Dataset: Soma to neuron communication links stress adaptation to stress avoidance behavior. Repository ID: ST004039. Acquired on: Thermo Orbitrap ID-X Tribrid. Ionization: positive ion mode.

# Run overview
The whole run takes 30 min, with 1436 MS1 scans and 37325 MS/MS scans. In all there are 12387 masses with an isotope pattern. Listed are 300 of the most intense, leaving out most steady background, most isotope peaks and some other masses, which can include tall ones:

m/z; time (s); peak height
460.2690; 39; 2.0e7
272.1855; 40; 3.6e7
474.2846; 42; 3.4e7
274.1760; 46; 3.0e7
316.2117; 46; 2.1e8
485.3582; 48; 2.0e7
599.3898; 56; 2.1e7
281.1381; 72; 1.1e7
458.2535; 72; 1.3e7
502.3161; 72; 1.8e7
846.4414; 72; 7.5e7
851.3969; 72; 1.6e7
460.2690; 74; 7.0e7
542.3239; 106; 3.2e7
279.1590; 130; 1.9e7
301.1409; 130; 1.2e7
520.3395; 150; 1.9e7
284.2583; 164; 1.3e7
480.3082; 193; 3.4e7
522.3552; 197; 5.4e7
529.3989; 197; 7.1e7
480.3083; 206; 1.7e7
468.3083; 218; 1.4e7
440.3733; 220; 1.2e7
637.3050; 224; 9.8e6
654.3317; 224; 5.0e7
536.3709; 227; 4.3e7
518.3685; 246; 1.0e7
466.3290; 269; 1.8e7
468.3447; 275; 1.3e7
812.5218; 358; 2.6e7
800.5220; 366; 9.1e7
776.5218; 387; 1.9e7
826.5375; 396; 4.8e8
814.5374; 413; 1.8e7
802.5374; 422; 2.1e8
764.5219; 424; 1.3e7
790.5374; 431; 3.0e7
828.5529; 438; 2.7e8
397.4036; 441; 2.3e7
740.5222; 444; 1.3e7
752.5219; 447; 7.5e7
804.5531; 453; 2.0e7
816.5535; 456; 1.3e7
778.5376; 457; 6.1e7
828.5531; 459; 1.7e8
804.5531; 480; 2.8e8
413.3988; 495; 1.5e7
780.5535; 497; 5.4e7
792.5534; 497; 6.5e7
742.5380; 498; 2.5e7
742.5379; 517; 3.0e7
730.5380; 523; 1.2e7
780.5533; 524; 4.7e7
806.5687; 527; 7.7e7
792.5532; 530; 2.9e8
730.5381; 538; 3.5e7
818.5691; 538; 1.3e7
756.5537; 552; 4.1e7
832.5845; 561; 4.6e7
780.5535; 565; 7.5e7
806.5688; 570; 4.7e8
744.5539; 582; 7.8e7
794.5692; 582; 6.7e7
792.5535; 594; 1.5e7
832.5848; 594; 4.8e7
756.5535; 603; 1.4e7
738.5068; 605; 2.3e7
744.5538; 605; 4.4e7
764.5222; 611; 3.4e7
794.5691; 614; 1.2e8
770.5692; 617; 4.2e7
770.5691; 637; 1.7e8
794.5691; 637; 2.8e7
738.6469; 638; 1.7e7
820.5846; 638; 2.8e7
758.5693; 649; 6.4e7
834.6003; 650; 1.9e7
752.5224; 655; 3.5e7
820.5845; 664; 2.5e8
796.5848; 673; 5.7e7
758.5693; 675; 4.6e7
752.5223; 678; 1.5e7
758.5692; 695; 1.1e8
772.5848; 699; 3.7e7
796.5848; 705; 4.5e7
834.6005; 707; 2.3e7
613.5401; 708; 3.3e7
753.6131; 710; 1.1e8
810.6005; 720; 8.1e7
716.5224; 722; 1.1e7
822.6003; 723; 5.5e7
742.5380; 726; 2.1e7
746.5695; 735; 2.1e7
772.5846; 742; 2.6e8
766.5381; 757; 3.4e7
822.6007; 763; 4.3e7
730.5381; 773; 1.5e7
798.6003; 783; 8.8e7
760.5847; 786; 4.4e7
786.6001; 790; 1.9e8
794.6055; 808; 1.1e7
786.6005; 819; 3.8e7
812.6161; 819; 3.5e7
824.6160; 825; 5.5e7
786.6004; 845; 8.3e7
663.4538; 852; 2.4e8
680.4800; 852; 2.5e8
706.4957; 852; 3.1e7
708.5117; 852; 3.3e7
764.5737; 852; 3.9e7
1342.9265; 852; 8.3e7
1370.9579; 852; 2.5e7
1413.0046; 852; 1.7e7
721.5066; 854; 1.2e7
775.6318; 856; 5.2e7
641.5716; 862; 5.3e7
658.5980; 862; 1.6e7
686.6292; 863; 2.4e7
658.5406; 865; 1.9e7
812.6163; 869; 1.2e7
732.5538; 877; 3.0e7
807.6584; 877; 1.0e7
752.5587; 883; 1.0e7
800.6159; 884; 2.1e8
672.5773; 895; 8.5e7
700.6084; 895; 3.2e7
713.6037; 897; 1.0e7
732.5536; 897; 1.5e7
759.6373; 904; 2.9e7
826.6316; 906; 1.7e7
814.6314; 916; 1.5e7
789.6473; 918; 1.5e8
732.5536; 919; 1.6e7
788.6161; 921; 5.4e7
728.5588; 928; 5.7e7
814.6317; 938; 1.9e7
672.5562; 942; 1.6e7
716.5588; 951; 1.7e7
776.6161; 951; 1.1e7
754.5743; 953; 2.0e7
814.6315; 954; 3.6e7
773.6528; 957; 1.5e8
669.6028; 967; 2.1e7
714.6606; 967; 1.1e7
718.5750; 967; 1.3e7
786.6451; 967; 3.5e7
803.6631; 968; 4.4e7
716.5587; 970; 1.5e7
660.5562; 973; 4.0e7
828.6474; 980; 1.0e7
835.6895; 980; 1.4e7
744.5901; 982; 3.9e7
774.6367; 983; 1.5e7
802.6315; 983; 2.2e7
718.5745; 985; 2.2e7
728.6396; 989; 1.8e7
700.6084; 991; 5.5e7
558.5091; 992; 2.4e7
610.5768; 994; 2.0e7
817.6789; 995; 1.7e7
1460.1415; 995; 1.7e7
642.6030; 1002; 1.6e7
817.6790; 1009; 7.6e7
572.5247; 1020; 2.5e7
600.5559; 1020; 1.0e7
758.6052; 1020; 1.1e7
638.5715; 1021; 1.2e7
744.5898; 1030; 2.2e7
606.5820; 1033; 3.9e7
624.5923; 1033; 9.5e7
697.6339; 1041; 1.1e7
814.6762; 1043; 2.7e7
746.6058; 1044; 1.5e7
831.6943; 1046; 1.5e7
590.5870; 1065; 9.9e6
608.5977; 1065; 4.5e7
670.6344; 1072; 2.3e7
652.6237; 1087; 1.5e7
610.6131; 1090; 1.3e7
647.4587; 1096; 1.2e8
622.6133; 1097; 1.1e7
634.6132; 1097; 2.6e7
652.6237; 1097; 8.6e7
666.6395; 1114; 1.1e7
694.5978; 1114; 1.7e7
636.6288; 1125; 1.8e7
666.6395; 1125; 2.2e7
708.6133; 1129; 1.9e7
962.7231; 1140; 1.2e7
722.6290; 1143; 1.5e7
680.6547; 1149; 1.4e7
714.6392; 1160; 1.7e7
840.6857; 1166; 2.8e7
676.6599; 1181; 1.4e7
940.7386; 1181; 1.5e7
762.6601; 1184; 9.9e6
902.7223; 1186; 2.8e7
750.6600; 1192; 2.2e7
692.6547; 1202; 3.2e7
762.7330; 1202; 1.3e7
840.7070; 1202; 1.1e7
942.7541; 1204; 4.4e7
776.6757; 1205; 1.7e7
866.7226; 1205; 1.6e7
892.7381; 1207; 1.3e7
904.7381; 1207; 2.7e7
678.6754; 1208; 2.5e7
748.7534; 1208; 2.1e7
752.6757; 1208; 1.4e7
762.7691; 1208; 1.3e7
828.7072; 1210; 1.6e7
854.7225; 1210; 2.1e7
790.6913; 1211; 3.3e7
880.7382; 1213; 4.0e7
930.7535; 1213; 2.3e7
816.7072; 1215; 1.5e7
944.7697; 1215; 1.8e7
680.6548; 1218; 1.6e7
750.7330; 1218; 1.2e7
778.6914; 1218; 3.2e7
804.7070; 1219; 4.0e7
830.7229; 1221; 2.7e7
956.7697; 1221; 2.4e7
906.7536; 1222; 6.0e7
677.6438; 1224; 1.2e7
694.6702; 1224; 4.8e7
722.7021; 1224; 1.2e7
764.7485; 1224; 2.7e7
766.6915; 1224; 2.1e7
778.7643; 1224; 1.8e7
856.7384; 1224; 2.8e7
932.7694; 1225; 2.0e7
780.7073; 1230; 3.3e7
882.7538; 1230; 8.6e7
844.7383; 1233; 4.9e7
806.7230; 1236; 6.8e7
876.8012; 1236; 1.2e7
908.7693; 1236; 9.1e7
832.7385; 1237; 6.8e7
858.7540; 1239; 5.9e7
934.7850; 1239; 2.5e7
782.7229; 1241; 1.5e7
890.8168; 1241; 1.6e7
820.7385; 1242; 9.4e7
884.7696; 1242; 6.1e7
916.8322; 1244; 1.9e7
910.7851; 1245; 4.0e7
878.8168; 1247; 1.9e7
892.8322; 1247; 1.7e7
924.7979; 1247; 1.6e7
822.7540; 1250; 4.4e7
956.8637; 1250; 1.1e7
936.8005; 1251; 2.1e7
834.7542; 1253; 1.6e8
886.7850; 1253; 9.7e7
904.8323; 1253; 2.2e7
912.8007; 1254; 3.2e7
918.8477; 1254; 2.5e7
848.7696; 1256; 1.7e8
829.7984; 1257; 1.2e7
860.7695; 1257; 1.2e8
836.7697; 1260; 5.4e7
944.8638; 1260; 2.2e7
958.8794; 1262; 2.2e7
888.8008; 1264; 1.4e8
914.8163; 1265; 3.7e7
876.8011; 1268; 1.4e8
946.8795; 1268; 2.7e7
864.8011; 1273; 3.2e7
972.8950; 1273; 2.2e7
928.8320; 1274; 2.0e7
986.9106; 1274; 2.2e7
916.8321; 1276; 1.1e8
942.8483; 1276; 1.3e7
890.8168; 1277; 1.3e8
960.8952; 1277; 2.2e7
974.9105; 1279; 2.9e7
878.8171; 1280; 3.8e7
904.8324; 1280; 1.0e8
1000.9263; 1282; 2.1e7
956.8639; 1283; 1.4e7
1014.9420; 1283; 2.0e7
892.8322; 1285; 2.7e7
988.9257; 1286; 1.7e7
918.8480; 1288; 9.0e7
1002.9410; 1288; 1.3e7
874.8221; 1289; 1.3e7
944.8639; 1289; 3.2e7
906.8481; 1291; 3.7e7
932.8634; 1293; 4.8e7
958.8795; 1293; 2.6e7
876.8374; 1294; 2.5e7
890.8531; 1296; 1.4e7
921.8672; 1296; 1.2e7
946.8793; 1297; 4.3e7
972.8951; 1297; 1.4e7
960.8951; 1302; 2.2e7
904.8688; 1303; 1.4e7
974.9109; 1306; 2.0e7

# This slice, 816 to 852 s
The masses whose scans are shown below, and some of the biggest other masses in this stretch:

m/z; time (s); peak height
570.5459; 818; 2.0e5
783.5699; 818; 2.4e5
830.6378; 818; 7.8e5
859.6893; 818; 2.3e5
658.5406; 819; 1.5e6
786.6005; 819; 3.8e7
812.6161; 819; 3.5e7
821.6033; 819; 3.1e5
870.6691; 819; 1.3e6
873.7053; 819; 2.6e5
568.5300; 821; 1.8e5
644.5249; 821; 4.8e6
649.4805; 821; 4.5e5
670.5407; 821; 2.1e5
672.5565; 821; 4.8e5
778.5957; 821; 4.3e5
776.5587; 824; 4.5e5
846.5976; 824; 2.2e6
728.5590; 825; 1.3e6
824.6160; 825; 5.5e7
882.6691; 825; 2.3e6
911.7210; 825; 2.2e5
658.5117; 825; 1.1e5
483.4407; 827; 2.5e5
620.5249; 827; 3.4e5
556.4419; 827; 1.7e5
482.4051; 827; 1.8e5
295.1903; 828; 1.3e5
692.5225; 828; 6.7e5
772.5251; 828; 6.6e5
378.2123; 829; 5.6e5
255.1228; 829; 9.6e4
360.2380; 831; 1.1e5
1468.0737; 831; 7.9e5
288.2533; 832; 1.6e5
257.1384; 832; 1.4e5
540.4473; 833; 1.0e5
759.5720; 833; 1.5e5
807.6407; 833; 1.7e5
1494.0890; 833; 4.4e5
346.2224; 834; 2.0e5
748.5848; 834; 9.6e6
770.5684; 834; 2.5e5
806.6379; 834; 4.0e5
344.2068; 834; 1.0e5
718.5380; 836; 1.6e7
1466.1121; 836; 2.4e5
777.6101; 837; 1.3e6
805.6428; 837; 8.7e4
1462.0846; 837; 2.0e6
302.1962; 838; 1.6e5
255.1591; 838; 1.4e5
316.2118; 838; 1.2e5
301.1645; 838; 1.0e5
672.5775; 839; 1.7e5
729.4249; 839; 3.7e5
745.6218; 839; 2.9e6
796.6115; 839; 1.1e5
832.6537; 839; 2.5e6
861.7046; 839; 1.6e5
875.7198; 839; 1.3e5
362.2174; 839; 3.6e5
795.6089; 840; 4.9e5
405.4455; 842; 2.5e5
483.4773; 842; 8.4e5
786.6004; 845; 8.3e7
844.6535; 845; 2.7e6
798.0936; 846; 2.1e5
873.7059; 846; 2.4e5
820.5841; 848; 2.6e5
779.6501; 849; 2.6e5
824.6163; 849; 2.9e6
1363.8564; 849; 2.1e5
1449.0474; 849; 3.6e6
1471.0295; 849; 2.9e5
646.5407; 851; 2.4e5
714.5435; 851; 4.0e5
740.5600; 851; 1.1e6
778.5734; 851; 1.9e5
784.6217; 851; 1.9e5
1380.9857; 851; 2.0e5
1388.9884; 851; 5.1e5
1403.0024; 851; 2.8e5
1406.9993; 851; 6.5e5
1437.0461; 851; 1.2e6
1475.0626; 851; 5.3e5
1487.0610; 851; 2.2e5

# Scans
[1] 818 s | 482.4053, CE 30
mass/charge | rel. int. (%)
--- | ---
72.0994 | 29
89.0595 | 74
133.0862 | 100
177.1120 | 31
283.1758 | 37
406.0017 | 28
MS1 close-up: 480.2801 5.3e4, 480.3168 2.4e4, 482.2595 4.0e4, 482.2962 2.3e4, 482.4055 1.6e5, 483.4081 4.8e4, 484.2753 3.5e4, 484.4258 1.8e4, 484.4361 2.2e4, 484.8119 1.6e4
Ion C25H56NO7+, likely [M+NH4]+ of C25H52O7; structure open. Likely class: Organooxygen compounds.
Candidates for C25H52O7 [M+NH4]+, with the chance of each: CCCCCCCCCCCCCOCCOCCOCCOCCOCCOCCO, p=28% | CCCCCCCCCCCC(C)OCCOCCOCCOCCOCCOCCO (in silico), p=6% | not listed, p=66%

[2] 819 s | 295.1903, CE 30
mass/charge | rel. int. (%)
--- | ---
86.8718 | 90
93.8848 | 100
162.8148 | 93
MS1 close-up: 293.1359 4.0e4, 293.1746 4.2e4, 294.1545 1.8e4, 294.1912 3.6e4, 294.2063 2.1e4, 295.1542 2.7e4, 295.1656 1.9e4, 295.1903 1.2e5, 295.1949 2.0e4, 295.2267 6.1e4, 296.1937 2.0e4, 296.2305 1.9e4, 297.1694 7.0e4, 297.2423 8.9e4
Best ion formula, uncertain: C17H27O4+. A better scan would help confirm this. Much of the strong signal is not assigned to this ion. The spectrum may be mixed.

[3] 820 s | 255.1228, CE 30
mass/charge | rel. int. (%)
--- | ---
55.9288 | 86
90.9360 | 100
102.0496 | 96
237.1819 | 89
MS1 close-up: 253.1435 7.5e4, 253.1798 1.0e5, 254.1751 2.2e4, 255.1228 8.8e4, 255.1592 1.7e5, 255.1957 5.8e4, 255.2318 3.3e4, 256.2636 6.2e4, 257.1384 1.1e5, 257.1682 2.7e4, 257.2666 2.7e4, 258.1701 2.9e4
Best ion formula, uncertain: C13H19O5+. A better scan would help confirm this. Much of the strong signal is not assigned to this ion. The spectrum may be mixed.

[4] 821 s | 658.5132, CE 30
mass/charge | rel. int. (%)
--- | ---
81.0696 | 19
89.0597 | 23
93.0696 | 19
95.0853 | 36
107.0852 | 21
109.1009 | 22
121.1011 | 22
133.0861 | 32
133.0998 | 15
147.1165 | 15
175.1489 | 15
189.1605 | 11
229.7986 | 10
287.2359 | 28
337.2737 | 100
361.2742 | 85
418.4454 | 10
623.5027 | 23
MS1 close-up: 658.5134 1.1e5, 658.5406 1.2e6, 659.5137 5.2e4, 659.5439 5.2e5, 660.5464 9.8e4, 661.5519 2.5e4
Small ions: 147.1165 C11H15+, 133.0861 C6H13O3+, 121.1011 C9H13+, 109.1009 C8H13+, 107.0852 C8H11+, 95.0853 C7H11+, 93.0696 C7H9+, 89.0597 C4H9O2+, 81.0696 C6H9+. Commonly read as 133.0861 (polyethylene glycol unit), 89.0597 (polyethylene glycol unit), though other structures fit. The spectrum may be mixed.

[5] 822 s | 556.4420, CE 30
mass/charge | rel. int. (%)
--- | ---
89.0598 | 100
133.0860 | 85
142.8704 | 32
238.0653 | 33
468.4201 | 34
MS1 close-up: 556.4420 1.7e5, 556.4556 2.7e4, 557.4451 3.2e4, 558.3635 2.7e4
Ion C28H62NO9+, likely [M+NH4]+ of C28H58O9; structure open. Likely class: Organooxygen compounds.
Peaks: 89.0598 C4H9O2+ | 133.0860 C6H13O3+
Candidates for C28H58O9 [M+NH4]+, with the chance of each: Octaethylene glycol monododecyl ether, CCCCCCCCCCCCOCCOCCOCCOCCOCCOCCOCCOCCO, p=30% | CCCCCCOCCOCCOCCOCCOCCOCCOCCOCCOCCCCCC, p=5% | CCCCCCCOCCOCCOCCOCCOCCOCCOCCOCCOCCCCC, p=5% | not listed, p=60%

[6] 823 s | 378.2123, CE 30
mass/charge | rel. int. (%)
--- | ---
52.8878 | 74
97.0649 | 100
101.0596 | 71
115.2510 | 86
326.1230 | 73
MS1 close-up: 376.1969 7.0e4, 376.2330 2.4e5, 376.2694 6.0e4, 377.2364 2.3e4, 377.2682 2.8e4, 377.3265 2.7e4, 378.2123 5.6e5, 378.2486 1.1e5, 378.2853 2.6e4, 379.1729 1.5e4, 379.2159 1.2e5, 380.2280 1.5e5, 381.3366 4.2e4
Ion formula C17H32NO8+; adduct and structure open. A better scan would help confirm this. Much of the strong signal is not assigned to this ion.

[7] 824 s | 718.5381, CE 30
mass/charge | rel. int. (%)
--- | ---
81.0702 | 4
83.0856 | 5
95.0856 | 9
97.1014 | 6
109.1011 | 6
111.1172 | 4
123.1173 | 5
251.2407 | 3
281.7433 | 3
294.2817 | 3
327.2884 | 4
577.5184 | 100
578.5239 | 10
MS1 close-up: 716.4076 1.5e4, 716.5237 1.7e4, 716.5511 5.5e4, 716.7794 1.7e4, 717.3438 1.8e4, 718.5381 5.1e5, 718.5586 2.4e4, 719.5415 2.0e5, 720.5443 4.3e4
phosphatidylethanolamine; PE 34:1; C39H76NO8P; [M+H]+. Sum composition; the individual chains are not resolved.
Peaks: 81.0702 C6H9+ | 83.0856 C6H11+ | 95.0856 C7H11+ | 97.1014 C7H13+ | 109.1011 C8H13+ | 123.1173 C9H15+ | 577.5184 C37H69O4+

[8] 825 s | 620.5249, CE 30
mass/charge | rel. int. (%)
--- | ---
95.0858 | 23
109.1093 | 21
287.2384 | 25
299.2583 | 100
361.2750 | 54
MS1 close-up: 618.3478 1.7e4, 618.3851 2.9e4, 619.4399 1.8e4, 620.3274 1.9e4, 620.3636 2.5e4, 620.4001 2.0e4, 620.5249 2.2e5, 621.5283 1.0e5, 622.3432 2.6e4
Ion C38H70NO5+, likely [M+NH4]+ of C38H66O5; structure open. Likely class: Glycerolipids.
Peaks: 95.0858 C7H11+ | 299.2583 C18H35O3+

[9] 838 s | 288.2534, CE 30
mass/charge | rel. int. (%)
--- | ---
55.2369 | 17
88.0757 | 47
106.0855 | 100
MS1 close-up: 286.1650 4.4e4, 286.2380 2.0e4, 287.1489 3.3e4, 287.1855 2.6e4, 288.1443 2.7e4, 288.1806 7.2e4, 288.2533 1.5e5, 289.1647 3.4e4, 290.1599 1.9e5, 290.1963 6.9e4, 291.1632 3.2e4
Likely Lauryl diethanolamide, CCCCCCCCCCCC(=O)N(CCO)CCO or a close isomer (C16H33NO3, [M+H]+).
Peaks: 88.0757 C4H10NO+ | 106.0855 C4H12NO2+
Candidates for C16H33NO3 [M+H]+, with the chance of each: Lauryl diethanolamide, CCCCCCCCCCCC(=O)N(CCO)CCO, p=39% | not listed, p=61%

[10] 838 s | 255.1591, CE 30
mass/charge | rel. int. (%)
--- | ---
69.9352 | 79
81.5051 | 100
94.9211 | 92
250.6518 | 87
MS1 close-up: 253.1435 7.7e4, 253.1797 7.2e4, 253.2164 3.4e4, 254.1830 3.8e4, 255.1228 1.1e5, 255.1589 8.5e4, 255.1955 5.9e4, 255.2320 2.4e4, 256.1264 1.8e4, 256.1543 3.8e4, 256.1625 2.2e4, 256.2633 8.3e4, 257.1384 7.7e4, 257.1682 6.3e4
Best ion formula, uncertain: C14H23O4+. A better scan would help confirm this. Much of the strong signal is not assigned to this ion. The spectrum may be mixed.

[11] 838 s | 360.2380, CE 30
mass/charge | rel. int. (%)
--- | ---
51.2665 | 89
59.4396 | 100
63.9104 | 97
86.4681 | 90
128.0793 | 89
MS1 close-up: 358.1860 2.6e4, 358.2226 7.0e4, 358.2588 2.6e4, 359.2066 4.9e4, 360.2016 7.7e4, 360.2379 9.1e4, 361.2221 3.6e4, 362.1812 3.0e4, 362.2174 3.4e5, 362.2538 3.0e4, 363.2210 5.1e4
Best ion formula, uncertain: C18H34NO6+. A better scan would help confirm this. Much of the strong signal is not assigned to this ion.

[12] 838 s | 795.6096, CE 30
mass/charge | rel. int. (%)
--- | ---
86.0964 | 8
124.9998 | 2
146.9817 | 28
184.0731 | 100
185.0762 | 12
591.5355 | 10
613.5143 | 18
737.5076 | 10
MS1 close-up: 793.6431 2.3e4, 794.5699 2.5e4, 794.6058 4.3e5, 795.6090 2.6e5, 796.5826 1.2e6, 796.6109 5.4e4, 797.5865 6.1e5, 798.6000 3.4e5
Probably PC O-38:5, C46H84NO7P, as [M+H]+. What was isolated is the M+1 isotope of that ion.

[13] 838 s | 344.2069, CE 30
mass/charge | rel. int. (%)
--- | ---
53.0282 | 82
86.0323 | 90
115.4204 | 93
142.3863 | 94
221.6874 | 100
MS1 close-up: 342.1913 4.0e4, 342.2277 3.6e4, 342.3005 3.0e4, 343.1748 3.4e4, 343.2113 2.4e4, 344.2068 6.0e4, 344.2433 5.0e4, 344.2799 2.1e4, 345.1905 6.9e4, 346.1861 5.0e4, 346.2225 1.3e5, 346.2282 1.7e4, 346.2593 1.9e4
Best ion formula, uncertain: C17H30NO6+. This ion alone may not settle the call. Much of the strong signal is not assigned to this ion. The spectrum may be mixed.

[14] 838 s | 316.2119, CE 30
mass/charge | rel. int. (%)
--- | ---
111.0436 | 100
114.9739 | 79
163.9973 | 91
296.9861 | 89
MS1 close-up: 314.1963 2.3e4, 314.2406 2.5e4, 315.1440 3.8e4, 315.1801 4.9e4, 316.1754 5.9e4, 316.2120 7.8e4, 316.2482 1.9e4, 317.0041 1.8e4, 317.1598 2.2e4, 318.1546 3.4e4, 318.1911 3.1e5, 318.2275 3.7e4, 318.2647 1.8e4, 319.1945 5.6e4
Best ion formula, uncertain: C16H30NO5+. The spectrum may be mixed.

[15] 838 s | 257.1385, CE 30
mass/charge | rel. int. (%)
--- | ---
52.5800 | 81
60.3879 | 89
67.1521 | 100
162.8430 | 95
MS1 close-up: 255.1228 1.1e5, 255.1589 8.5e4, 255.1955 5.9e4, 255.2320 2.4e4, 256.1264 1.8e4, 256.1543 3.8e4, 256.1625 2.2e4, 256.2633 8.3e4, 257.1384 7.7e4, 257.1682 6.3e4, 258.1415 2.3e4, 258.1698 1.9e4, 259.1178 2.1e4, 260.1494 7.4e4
Best ion formula, uncertain: C13H21O5+. This ion alone may not settle the call. Much of the strong signal is not assigned to this ion.

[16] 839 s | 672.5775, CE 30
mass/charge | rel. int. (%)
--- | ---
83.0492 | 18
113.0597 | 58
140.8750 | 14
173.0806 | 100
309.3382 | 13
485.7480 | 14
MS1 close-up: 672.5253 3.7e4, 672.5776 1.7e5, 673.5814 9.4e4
Ion C39H78NO7+, likely [M+NH4]+ of C39H74O7; structure open.
Peaks: 83.0492 C5H7O+ | 113.0597 C6H9O2+ | 173.0806 C8H13O4+

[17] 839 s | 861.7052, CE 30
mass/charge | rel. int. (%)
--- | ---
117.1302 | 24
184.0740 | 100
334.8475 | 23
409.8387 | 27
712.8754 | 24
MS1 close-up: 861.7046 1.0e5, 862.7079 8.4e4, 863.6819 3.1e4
Best ion formula, uncertain: C48H98N2O8P+.

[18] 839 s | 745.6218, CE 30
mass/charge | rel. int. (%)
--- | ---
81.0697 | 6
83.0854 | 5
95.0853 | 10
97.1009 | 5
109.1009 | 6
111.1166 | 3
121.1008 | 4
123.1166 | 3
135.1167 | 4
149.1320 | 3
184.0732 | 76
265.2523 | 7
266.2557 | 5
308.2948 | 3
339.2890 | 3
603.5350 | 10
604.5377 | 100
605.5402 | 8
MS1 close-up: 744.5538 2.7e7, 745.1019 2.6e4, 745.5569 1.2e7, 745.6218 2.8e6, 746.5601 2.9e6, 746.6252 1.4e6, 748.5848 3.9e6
Best ion formula, uncertain: C42H86N2O6P+. The spectrum may be mixed.

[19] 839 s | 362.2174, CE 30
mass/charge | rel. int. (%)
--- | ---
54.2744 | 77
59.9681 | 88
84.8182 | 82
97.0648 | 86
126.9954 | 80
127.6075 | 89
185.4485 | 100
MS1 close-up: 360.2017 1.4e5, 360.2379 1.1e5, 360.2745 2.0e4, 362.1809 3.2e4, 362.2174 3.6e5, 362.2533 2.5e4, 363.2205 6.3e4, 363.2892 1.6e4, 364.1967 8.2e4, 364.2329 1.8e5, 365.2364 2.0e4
Best ion formula, uncertain: C17H32NO7+. A better scan would help confirm this. Much of the strong signal is not assigned to this ion.

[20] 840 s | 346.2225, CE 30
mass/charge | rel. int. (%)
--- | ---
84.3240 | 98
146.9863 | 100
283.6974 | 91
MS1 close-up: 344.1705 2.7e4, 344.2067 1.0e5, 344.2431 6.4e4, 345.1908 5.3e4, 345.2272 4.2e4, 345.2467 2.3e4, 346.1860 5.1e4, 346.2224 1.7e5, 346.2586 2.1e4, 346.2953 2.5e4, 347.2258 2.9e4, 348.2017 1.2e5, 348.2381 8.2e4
Best ion formula, uncertain: C17H32NO6+. A better scan would help confirm this. Much of the strong signal is not assigned to this ion.

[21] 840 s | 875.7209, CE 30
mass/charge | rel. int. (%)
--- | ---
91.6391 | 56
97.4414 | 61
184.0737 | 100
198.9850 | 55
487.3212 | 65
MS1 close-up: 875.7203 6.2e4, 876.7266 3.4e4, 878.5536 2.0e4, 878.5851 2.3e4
Ion C49H100N2O8P+, likely [M+NH4]+ of C49H96NO8P; structure open. Much of the strong signal is not assigned to this ion.

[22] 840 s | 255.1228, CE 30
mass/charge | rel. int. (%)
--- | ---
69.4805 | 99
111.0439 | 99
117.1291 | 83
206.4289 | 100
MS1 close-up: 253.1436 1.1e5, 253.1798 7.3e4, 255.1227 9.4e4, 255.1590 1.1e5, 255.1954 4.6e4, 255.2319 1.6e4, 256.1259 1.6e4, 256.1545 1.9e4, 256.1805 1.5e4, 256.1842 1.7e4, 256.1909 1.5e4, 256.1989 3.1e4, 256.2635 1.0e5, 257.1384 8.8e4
Ion formula C13H19O5+; adduct and structure open. This ion alone may not settle the call. Much of the strong signal is not assigned to this ion. The spectrum may be mixed.

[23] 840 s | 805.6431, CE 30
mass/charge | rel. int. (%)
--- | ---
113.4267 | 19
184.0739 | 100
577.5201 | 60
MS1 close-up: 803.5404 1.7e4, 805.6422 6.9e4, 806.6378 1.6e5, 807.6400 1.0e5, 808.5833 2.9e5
Ion C44H90N2O8P+, likely [M+NH4]+ of C44H86NO8P; structure open. A better scan would help confirm this.
Peaks: 184.0739 C5H15NO4P+

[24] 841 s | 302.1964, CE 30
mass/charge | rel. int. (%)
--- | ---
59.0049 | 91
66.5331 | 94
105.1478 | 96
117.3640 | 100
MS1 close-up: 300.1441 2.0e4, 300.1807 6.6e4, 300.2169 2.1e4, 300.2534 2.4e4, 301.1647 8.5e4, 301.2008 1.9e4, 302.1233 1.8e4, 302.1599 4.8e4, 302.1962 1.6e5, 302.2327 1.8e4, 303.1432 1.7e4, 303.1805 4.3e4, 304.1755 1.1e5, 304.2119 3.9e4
Best ion formula, uncertain: C15H28NO5+. A better scan would help confirm this. Much of the strong signal is not assigned to this ion.

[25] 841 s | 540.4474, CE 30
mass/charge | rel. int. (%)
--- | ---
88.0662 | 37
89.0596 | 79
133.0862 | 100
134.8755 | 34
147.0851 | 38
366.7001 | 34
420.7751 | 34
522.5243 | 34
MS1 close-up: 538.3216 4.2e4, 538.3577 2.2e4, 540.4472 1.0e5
Ion formula C28H62NO8+; adduct and structure open. A better scan would help confirm this.

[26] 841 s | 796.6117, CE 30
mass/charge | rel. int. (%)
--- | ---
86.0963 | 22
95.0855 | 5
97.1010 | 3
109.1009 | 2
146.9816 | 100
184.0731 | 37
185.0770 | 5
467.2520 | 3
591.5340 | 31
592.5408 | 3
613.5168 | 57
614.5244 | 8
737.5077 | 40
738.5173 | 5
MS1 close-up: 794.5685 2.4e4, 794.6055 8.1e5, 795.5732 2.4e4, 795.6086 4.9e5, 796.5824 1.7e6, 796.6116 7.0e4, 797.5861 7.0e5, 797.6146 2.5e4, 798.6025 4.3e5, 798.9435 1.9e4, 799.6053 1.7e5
Best ion formula, uncertain: C46H85NO7P+. What was isolated is the M+2 isotope of that ion. The spectrum may be mixed.

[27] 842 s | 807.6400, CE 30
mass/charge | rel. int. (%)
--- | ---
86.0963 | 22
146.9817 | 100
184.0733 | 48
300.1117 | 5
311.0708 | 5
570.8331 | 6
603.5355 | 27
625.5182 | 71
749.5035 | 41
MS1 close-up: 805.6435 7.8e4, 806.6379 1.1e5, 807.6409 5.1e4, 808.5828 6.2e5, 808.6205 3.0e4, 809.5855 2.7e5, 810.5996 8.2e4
Best ion formula, uncertain: C44H90N2O8P+. What was isolated is the M+2 isotope of that ion.

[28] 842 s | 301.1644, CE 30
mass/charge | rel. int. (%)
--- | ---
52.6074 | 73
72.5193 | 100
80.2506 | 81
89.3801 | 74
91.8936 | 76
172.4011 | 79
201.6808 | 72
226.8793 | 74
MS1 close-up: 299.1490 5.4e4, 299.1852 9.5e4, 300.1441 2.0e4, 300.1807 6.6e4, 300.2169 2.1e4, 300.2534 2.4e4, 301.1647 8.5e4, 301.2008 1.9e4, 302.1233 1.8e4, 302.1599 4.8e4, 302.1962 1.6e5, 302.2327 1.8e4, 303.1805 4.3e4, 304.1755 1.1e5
Best ion formula, uncertain: C15H25O6+. This ion alone may not settle the call. Much of the strong signal is not assigned to this ion.

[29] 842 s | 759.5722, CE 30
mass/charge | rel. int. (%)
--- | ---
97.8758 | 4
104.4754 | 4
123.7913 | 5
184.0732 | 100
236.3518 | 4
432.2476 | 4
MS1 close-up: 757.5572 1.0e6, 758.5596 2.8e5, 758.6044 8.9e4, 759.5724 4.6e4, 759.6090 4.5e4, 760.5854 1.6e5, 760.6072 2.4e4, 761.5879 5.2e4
Probably PC 34:2, C42H80NO8P, as [M+H]+. What was isolated is the M+1 isotope of that ion.

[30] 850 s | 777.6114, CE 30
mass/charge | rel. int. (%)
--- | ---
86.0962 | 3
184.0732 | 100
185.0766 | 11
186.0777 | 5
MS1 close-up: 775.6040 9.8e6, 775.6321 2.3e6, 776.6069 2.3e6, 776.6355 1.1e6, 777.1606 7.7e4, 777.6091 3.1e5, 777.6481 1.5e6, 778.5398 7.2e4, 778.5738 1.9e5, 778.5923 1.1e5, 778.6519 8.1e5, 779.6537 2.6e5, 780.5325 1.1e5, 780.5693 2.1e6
A weak lead: PC 34:1, C42H82NO8P, [M+NH4]+. This ion alone may not settle the call. The spectrum may be mixed.
Peaks: 184.0732 C5H15NO4P+

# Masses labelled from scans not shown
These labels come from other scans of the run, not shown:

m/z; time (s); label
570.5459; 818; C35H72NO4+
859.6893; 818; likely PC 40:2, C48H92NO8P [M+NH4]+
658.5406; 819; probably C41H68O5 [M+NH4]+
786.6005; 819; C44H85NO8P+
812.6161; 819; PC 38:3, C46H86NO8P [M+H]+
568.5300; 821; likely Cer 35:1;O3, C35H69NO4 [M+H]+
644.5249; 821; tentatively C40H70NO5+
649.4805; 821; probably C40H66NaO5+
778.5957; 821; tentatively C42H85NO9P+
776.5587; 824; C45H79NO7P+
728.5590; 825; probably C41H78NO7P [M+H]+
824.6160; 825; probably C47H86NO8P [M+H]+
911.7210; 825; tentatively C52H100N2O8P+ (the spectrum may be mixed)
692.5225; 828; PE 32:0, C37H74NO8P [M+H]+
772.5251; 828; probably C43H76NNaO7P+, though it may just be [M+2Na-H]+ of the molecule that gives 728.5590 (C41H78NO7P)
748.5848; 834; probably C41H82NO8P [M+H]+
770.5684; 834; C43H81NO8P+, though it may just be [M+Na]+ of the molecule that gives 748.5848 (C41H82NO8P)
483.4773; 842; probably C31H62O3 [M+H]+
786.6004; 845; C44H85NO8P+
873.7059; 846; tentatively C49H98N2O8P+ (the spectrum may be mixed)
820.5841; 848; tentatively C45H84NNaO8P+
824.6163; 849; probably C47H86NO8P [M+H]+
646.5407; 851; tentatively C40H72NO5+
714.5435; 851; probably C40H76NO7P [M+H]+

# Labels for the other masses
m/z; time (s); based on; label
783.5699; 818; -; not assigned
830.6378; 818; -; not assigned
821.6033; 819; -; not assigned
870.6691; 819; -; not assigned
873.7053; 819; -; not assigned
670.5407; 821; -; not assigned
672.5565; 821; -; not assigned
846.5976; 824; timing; probably [M+Na]+ of the molecule that gives 824.6160 (C47H86NO8P)
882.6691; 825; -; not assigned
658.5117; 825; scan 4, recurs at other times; not assigned (perhaps background, or a peak's tail)
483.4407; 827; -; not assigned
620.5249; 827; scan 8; probably C38H66O5 [M+NH4]+
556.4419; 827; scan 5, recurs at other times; probably C28H58O9 [M+NH4]+ (perhaps background, or a peak's tail)
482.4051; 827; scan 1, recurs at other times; probably C25H52O7 [M+NH4]+ (perhaps background, or a peak's tail)
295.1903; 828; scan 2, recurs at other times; tentatively C17H27O4+ (the spectrum may be mixed) (perhaps background, or a peak's tail)
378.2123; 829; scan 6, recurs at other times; probably C17H32NO8+ (the spectrum may be mixed) (perhaps background, or a peak's tail)
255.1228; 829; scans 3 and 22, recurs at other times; tentatively C13H19O5+ (the spectrum may be mixed) (perhaps background, or a peak's tail)
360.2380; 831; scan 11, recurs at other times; tentatively C18H34NO6+ (the spectrum may be mixed) (perhaps background, or a peak's tail)
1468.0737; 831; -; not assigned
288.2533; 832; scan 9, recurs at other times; likely Lauryl diethanolamide or an isomer, C16H33NO3 [M+H]+, usually a lab contaminant (perhaps background, or a peak's tail)
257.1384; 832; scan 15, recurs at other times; tentatively C13H21O5+ (the spectrum may be mixed) (perhaps background, or a peak's tail)
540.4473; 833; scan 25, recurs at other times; probably C28H62NO8+ (perhaps background, or a peak's tail)
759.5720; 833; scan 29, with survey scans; probably an isotope peak of 756.5536
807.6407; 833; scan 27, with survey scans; probably an isotope peak of 806.6379
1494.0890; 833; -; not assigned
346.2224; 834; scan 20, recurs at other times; tentatively C17H32NO6+ (the spectrum may be mixed) (perhaps background, or a peak's tail)
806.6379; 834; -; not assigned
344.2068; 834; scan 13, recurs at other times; tentatively C17H30NO6+ (the spectrum may be mixed) (perhaps background, or a peak's tail)
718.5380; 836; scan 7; PE 34:1, C39H76NO8P [M+H]+
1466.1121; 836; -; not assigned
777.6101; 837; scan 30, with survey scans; probably an isotope peak of 774.6005, and not the ion that its scan alone suggests
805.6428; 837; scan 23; probably C44H86NO8P [M+NH4]+
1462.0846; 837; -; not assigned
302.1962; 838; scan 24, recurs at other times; tentatively C15H28NO5+ (the spectrum may be mixed) (perhaps background, or a peak's tail)
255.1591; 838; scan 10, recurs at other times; tentatively C14H23O4+ (the spectrum may be mixed) (perhaps background, or a peak's tail)
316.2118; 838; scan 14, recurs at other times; tentatively C16H30NO5+ (the spectrum may be mixed) (perhaps background, or a peak's tail)
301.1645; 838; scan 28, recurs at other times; tentatively C15H25O6+ (the spectrum may be mixed) (perhaps background, or a peak's tail)
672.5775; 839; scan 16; probably C39H74O7 [M+NH4]+
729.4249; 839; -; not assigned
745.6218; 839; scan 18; tentatively C42H86N2O6P+ (the spectrum may be mixed)
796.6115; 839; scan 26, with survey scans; probably an isotope peak of 794.6055
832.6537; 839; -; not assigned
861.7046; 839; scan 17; tentatively C48H98N2O8P+
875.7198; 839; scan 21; probably C49H96NO8P [M+NH4]+ (the spectrum may be mixed)
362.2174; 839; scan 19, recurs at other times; tentatively C17H32NO7+ (the spectrum may be mixed) (perhaps background, or a peak's tail)
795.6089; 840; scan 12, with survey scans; probably an isotope peak of 794.6055
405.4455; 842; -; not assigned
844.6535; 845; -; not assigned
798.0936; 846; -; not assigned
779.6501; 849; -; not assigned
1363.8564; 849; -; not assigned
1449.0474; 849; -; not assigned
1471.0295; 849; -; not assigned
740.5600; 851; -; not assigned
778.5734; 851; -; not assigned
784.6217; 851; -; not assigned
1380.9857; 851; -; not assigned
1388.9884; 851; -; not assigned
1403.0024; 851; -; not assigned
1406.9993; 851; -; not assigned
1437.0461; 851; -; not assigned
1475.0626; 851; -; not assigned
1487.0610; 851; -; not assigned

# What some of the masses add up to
- At 825 s, 2 masses probably come from one molecule, C47H86NO8P: 824.6160 [M+H]+ and 846.5976 [M+Na]+.